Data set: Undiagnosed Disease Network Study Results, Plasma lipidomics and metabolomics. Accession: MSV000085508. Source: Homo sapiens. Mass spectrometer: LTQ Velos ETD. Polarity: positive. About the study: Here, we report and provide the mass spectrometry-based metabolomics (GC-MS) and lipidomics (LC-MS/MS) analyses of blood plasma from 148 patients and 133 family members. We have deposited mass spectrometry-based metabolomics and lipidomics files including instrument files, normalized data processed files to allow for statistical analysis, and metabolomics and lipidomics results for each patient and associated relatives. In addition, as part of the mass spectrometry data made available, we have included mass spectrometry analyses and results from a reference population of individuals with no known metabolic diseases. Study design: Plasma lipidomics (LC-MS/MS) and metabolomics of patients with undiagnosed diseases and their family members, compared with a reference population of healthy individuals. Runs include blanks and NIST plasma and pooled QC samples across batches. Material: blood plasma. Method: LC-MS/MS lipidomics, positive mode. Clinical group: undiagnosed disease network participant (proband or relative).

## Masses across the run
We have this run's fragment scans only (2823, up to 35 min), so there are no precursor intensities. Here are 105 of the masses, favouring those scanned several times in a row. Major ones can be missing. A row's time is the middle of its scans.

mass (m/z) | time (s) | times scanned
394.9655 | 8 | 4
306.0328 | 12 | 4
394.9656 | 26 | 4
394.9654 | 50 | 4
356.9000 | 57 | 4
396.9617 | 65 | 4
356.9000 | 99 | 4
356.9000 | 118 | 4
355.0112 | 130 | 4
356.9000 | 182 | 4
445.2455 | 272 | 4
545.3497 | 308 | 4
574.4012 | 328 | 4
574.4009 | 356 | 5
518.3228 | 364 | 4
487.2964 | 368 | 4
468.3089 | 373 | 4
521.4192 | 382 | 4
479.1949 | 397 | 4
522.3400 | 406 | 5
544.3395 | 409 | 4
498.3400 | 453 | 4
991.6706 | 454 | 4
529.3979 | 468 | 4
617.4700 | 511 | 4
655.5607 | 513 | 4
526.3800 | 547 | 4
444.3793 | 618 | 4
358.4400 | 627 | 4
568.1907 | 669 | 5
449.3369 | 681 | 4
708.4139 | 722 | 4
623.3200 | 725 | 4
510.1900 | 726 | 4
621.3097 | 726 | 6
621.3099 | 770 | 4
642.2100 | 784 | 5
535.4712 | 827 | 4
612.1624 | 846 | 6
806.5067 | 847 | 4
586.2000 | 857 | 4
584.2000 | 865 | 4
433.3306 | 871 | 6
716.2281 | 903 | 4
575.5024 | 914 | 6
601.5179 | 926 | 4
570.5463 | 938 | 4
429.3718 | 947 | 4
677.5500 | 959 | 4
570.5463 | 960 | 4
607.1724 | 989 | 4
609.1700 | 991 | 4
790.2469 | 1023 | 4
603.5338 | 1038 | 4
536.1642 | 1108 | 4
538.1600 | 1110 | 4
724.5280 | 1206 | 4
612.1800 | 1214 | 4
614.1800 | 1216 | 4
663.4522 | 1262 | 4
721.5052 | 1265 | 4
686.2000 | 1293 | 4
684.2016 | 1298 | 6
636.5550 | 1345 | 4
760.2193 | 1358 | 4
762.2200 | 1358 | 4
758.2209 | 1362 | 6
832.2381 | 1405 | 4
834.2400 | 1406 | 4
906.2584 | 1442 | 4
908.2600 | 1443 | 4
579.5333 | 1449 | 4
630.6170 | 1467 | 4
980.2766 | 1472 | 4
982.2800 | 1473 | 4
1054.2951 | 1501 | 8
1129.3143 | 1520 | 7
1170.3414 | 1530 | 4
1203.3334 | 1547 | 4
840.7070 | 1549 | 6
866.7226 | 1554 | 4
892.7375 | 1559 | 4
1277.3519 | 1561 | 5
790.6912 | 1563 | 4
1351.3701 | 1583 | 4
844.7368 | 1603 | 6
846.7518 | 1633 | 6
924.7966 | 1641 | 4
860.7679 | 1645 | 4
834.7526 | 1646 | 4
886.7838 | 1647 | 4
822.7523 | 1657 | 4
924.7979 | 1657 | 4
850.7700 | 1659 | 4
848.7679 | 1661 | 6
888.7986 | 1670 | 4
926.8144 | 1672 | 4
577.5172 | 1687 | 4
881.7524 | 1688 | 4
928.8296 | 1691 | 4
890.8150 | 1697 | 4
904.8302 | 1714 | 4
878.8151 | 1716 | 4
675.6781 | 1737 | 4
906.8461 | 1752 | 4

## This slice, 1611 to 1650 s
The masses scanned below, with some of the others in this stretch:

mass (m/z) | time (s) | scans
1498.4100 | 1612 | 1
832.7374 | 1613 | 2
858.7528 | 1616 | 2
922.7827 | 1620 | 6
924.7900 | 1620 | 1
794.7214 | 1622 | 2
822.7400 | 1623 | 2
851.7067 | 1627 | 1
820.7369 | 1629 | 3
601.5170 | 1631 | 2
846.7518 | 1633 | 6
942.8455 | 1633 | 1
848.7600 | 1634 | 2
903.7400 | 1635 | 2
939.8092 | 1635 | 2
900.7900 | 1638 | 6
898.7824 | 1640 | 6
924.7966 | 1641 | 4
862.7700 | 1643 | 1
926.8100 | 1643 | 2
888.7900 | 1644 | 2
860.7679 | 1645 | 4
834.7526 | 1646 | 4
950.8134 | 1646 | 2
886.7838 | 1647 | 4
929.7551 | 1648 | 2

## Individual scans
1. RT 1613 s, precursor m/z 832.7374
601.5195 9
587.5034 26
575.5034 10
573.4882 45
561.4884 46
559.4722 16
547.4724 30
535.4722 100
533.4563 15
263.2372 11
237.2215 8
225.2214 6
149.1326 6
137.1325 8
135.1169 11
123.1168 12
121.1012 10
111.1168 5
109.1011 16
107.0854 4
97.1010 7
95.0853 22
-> Lipid: TG 49:3 (C52H94O6, [M+NH4]+). Sum composition; the individual chains are not resolved.
Fragment ions:
m/z 95.0853 C7H11+
m/z 97.1010 C7H13+
m/z 107.0854 C8H11+
m/z 109.1011 C8H13+
m/z 111.1168 C8H15+
m/z 121.1012 C9H13+
m/z 123.1168 C9H15+
m/z 135.1169 C10H15+
m/z 137.1325 C10H17+
m/z 149.1326 C11H17+
m/z 225.2214 C15H29O+
m/z 237.2215 C16H29O+
m/z 263.2372 C18H31O+
m/z 533.4563 C34H61O4+
m/z 535.4722 C34H63O4+
m/z 547.4724 C35H63O4+
m/z 559.4722 C36H63O4+
m/z 561.4884 C36H65O4+
m/z 573.4882 C37H65O4+
m/z 575.5034 C37H67O4+
m/z 587.5034 C38H67O4+
m/z 601.5195 C39H69O4+

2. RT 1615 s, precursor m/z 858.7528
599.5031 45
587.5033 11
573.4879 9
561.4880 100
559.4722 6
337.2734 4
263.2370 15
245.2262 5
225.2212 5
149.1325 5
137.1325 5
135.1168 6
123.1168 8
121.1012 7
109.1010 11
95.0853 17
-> triacylglycerol; TG 51:4; C54H96O6; [M+NH4]+. Only the total of carbons and double bonds is known.
Fragment ions:
m/z 95.0853 C7H11+
m/z 109.1010 C8H13+
m/z 121.1012 C9H13+
m/z 123.1168 C9H15+
m/z 135.1168 C10H15+
m/z 137.1325 C10H17+
m/z 149.1325 C11H17+
m/z 225.2212 C15H29O+
m/z 245.2262 C18H29+
m/z 263.2370 C18H31O+
m/z 337.2734 C21H37O3+
m/z 559.4722 C36H63O4+
m/z 561.4880 C36H65O4+
m/z 573.4879 C37H65O4+
m/z 587.5033 C38H67O4+
m/z 599.5031 C39H67O4+

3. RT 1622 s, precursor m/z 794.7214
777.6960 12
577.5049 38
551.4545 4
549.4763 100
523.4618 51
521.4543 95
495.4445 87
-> Ion formula C49H96NO6+; adduct and structure open. Likely class: Glycerolipids.
Fragment ions:
m/z 521.4543 C33H61O4+
m/z 549.4763 C34H63NO4+•
m/z 577.5049 C36H67NO4+•
m/z 777.6960 C49H93O6+

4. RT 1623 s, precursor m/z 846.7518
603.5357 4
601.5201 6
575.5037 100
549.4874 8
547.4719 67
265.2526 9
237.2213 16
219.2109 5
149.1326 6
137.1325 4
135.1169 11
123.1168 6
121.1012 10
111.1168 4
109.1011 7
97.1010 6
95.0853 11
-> Lipid: TG 50:3 (C53H96O6, [M+NH4]+).
Fragment ions:
m/z 95.0853 C7H11+
m/z 97.1010 C7H13+
m/z 109.1011 C8H13+
m/z 111.1168 C8H15+
m/z 121.1012 C9H13+
m/z 123.1168 C9H15+
m/z 135.1169 C10H15+
m/z 137.1325 C10H17+
m/z 149.1326 C11H17+
m/z 219.2109 C16H27+
m/z 237.2213 C16H29O+
m/z 265.2526 C18H33O+
m/z 547.4719 C35H63O4+
m/z 549.4874 C35H65O4+
m/z 575.5037 C37H67O4+
m/z 601.5201 C39H69O4+
m/z 603.5357 C39H71O4+

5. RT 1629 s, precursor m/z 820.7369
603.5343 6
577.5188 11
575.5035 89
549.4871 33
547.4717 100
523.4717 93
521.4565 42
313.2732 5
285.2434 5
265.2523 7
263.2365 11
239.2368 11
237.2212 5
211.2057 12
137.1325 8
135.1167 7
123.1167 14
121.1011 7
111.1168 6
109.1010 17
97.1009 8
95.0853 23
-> Lipid: TG 48:2 (C51H94O6, [M+NH4]+).
Fragment ions:
m/z 95.0853 C7H11+
m/z 97.1009 C7H13+
m/z 109.1010 C8H13+
m/z 111.1168 C8H15+
m/z 121.1011 C9H13+
m/z 123.1167 C9H15+
m/z 135.1167 C10H15+
m/z 137.1325 C10H17+
m/z 211.2057 C14H27O+
m/z 237.2212 C16H29O+
m/z 239.2368 C16H31O+
m/z 263.2365 C18H31O+
m/z 265.2523 C18H33O+
m/z 285.2434 C17H33O3+
m/z 313.2732 C19H37O3+
m/z 521.4565 C33H61O4+
m/z 523.4717 C33H63O4+
m/z 547.4717 C35H63O4+
m/z 549.4871 C35H65O4+
m/z 575.5035 C37H67O4+
m/z 577.5188 C37H69O4+
m/z 603.5343 C39H71O4+

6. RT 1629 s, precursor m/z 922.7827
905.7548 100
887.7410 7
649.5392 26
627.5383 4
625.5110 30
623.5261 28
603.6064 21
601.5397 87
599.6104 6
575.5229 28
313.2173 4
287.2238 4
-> Ion C59H104NO6+, likely [M+NH4]+ of C59H100O6; structure open.
Fragment ions:
m/z 313.2173 C21H29O2+
m/z 575.5229 C34H71O6+
m/z 599.6104 C42H79O+
m/z 601.5397 C36H73O6+
m/z 603.6064 C41H79O2+
m/z 623.5261 C38H71O6+
m/z 649.5392 C40H73O6+
m/z 905.7548 C59H101O6+

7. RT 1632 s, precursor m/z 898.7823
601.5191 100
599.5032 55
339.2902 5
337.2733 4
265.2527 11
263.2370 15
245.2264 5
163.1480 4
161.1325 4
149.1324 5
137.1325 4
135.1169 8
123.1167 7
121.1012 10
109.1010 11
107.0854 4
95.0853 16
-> [M+NH4]+ of TG 54:5, C57H100O6 (rule-based lipid annotation).
Fragment ions:
m/z 95.0853 C7H11+
m/z 107.0854 C8H11+
m/z 109.1010 C8H13+
m/z 121.1012 C9H13+
m/z 123.1167 C9H15+
m/z 135.1169 C10H15+
m/z 137.1325 C10H17+
m/z 149.1324 C11H17+
m/z 161.1325 C12H17+
m/z 163.1480 C12H19+
m/z 245.2264 C18H29+
m/z 263.2370 C18H31O+
m/z 265.2527 C18H33O+
m/z 337.2733 C21H37O3+
m/z 339.2902 C21H39O3+
m/z 599.5032 C39H67O4+
m/z 601.5191 C39H69O4+

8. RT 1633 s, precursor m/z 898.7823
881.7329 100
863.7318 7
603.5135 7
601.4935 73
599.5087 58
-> Ion formula C57H104NO6+; adduct and structure open. This scan alone may not settle the call. Some main peaks are unassigned, so the spectrum may be mixed.

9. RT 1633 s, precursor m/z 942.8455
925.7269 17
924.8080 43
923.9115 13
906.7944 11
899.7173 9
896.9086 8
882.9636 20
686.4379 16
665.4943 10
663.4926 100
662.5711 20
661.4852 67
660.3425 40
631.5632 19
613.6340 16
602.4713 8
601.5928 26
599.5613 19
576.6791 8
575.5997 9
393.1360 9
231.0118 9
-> Tentative composition C60H112NO6+.

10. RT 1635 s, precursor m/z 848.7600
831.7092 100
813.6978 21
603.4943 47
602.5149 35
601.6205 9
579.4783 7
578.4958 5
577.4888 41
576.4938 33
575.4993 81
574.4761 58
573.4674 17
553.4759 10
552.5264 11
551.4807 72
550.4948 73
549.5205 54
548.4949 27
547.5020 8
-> Tentative composition C53H100NO6+. What was isolated is the M+2 isotope of that ion.

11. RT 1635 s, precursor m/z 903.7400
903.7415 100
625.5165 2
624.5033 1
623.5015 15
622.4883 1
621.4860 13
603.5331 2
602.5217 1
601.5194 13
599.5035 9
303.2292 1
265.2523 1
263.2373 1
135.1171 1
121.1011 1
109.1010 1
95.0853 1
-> Ion C57H100NaO6+, likely [M+Na]+ of C57H100O6; structure open. Likely class: Glycerolipids.
Fragment ions:
m/z 95.0853 C7H11+
m/z 109.1010 C8H13+
m/z 121.1011 C9H13+
m/z 135.1171 C10H15+
m/z 263.2373 C18H31O+
m/z 265.2523 C18H33O+
m/z 303.2292 C18H32NaO2+
m/z 599.5035 C39H67O4+
m/z 601.5194 C39H69O4+
m/z 903.7415 C57H100NaO6+ precursor

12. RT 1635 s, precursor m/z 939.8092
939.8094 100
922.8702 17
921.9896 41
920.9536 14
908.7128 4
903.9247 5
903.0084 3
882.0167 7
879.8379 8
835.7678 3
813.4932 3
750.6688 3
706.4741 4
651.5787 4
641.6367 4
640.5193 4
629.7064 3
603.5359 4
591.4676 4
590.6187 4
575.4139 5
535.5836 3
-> Tentative composition C59H107N2O6+. This ion alone may not settle the call.

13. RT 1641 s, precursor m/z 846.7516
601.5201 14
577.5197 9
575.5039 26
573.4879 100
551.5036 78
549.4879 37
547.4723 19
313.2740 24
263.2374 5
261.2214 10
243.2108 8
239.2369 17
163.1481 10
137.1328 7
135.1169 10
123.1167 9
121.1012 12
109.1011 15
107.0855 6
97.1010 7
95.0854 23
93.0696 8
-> Lipid: TG 50:3 (C53H96O6, [M+NH4]+).
Fragment ions:
m/z 93.0696 C7H9+
m/z 95.0854 C7H11+
m/z 97.1010 C7H13+
m/z 107.0855 C8H11+
m/z 109.1011 C8H13+
m/z 121.1012 C9H13+
m/z 123.1167 C9H15+
m/z 135.1169 C10H15+
m/z 137.1328 C10H17+
m/z 163.1481 C12H19+
m/z 239.2369 C16H31O+
m/z 243.2108 C18H27+
m/z 261.2214 C18H29O+
m/z 263.2374 C18H31O+
m/z 313.2740 C19H37O3+
m/z 547.4723 C35H63O4+
m/z 549.4879 C35H65O4+
m/z 551.5036 C35H67O4+
m/z 573.4879 C37H65O4+
m/z 575.5039 C37H67O4+
m/z 577.5197 C37H69O4+
m/z 601.5201 C39H69O4+

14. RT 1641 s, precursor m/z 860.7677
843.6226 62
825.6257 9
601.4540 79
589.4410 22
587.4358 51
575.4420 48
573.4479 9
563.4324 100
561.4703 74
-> Tentative composition C54H102NO6+. This scan alone may not settle the call. Some main peaks are unassigned, so the spectrum may be mixed.

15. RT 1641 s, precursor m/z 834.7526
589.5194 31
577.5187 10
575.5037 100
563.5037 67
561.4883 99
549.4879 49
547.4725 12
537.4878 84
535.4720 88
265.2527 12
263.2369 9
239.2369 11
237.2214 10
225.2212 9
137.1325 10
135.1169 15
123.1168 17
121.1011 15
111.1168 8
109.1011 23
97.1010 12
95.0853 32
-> Level 3: TG 49:2 | C52H96O6 | [M+NH4]+. Only the total of carbons and double bonds is known.
Fragment ions:
m/z 95.0853 C7H11+
m/z 97.1010 C7H13+
m/z 109.1011 C8H13+
m/z 111.1168 C8H15+
m/z 121.1011 C9H13+
m/z 123.1168 C9H15+
m/z 135.1169 C10H15+
m/z 137.1325 C10H17+
m/z 225.2212 C15H29O+
m/z 237.2214 C16H29O+
m/z 239.2369 C16H31O+
m/z 263.2369 C18H31O+
m/z 265.2527 C18H33O+
m/z 535.4720 C34H63O4+
m/z 537.4878 C34H65O4+
m/z 547.4725 C35H63O4+
m/z 549.4879 C35H65O4+
m/z 561.4883 C36H65O4+
m/z 563.5037 C36H67O4+
m/z 575.5037 C37H67O4+
m/z 577.5187 C37H69O4+
m/z 589.5194 C38H69O4+

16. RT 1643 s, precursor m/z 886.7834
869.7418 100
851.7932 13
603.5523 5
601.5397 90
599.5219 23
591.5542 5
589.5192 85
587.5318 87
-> Ion formula C56H104NO6+; adduct and structure open. This scan alone may not settle the call.

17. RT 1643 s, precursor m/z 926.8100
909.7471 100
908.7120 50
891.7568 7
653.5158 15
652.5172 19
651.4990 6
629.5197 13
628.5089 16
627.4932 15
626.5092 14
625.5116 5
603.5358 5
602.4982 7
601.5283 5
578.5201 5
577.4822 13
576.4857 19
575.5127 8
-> Tentative composition C59H108NO6+. This scan alone may not settle the call. Some main peaks are unassigned, so the spectrum may be mixed.

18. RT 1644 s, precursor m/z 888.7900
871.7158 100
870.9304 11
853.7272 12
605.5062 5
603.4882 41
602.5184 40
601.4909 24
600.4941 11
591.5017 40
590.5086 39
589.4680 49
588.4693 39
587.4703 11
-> Tentative composition C56H104NO6+. What was isolated is the M+2 isotope of that ion.

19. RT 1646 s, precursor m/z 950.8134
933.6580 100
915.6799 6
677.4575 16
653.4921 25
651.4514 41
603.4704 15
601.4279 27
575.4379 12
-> Tentative composition C61H108NO6+. Some main peaks are unassigned, so the spectrum may be mixed.

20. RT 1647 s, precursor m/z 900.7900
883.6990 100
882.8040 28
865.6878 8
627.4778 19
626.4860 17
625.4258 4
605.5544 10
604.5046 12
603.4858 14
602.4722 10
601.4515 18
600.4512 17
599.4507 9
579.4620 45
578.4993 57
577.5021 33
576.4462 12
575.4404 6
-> Ion formula C57H104NO6+; adduct and structure open. What was isolated is the M+2 isotope of that ion.

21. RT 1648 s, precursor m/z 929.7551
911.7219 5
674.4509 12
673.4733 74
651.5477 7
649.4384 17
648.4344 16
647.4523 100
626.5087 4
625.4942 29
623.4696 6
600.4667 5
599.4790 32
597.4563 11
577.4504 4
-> Ion formula C59H102NaO6+; adduct and structure open. This scan alone may not settle the call.

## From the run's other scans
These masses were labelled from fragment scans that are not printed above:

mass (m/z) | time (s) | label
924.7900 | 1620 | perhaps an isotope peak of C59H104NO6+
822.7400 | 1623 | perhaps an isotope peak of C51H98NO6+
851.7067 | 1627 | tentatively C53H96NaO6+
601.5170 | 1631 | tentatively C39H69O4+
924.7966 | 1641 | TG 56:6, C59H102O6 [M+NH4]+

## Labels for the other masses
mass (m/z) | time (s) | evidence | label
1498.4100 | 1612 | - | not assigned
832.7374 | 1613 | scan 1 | TG 49:3, C52H94O6 [M+NH4]+
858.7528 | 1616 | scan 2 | TG 51:4, C54H96O6 [M+NH4]+
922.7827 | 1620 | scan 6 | probably C59H100O6 [M+NH4]+
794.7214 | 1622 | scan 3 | C49H96NO6+
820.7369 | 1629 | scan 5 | TG 48:2, C51H94O6 [M+NH4]+
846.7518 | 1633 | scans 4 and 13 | TG 50:3, C53H96O6 [M+NH4]+
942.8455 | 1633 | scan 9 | tentatively C60H112NO6+
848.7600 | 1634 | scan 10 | perhaps an isotope peak of C53H100NO6+
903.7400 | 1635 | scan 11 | probably C57H100O6 [M+Na]+
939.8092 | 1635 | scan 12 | tentatively C59H107N2O6+
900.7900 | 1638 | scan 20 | perhaps an isotope peak of C57H104NO6+
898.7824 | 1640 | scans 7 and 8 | TG 54:5, C57H100O6 [M+NH4]+
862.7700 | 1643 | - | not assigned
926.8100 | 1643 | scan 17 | tentatively C59H108NO6+ (the spectrum may be mixed)
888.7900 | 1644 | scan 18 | perhaps an isotope peak of C56H104NO6+
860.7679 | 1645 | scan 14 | tentatively C54H102NO6+ (the spectrum may be mixed)
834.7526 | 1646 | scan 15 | TG 49:2, C52H96O6 [M+NH4]+
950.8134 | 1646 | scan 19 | tentatively C61H108NO6+ (the spectrum may be mixed)
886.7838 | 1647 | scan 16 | probably C56H104NO6+
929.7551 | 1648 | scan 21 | probably C59H102NaO6+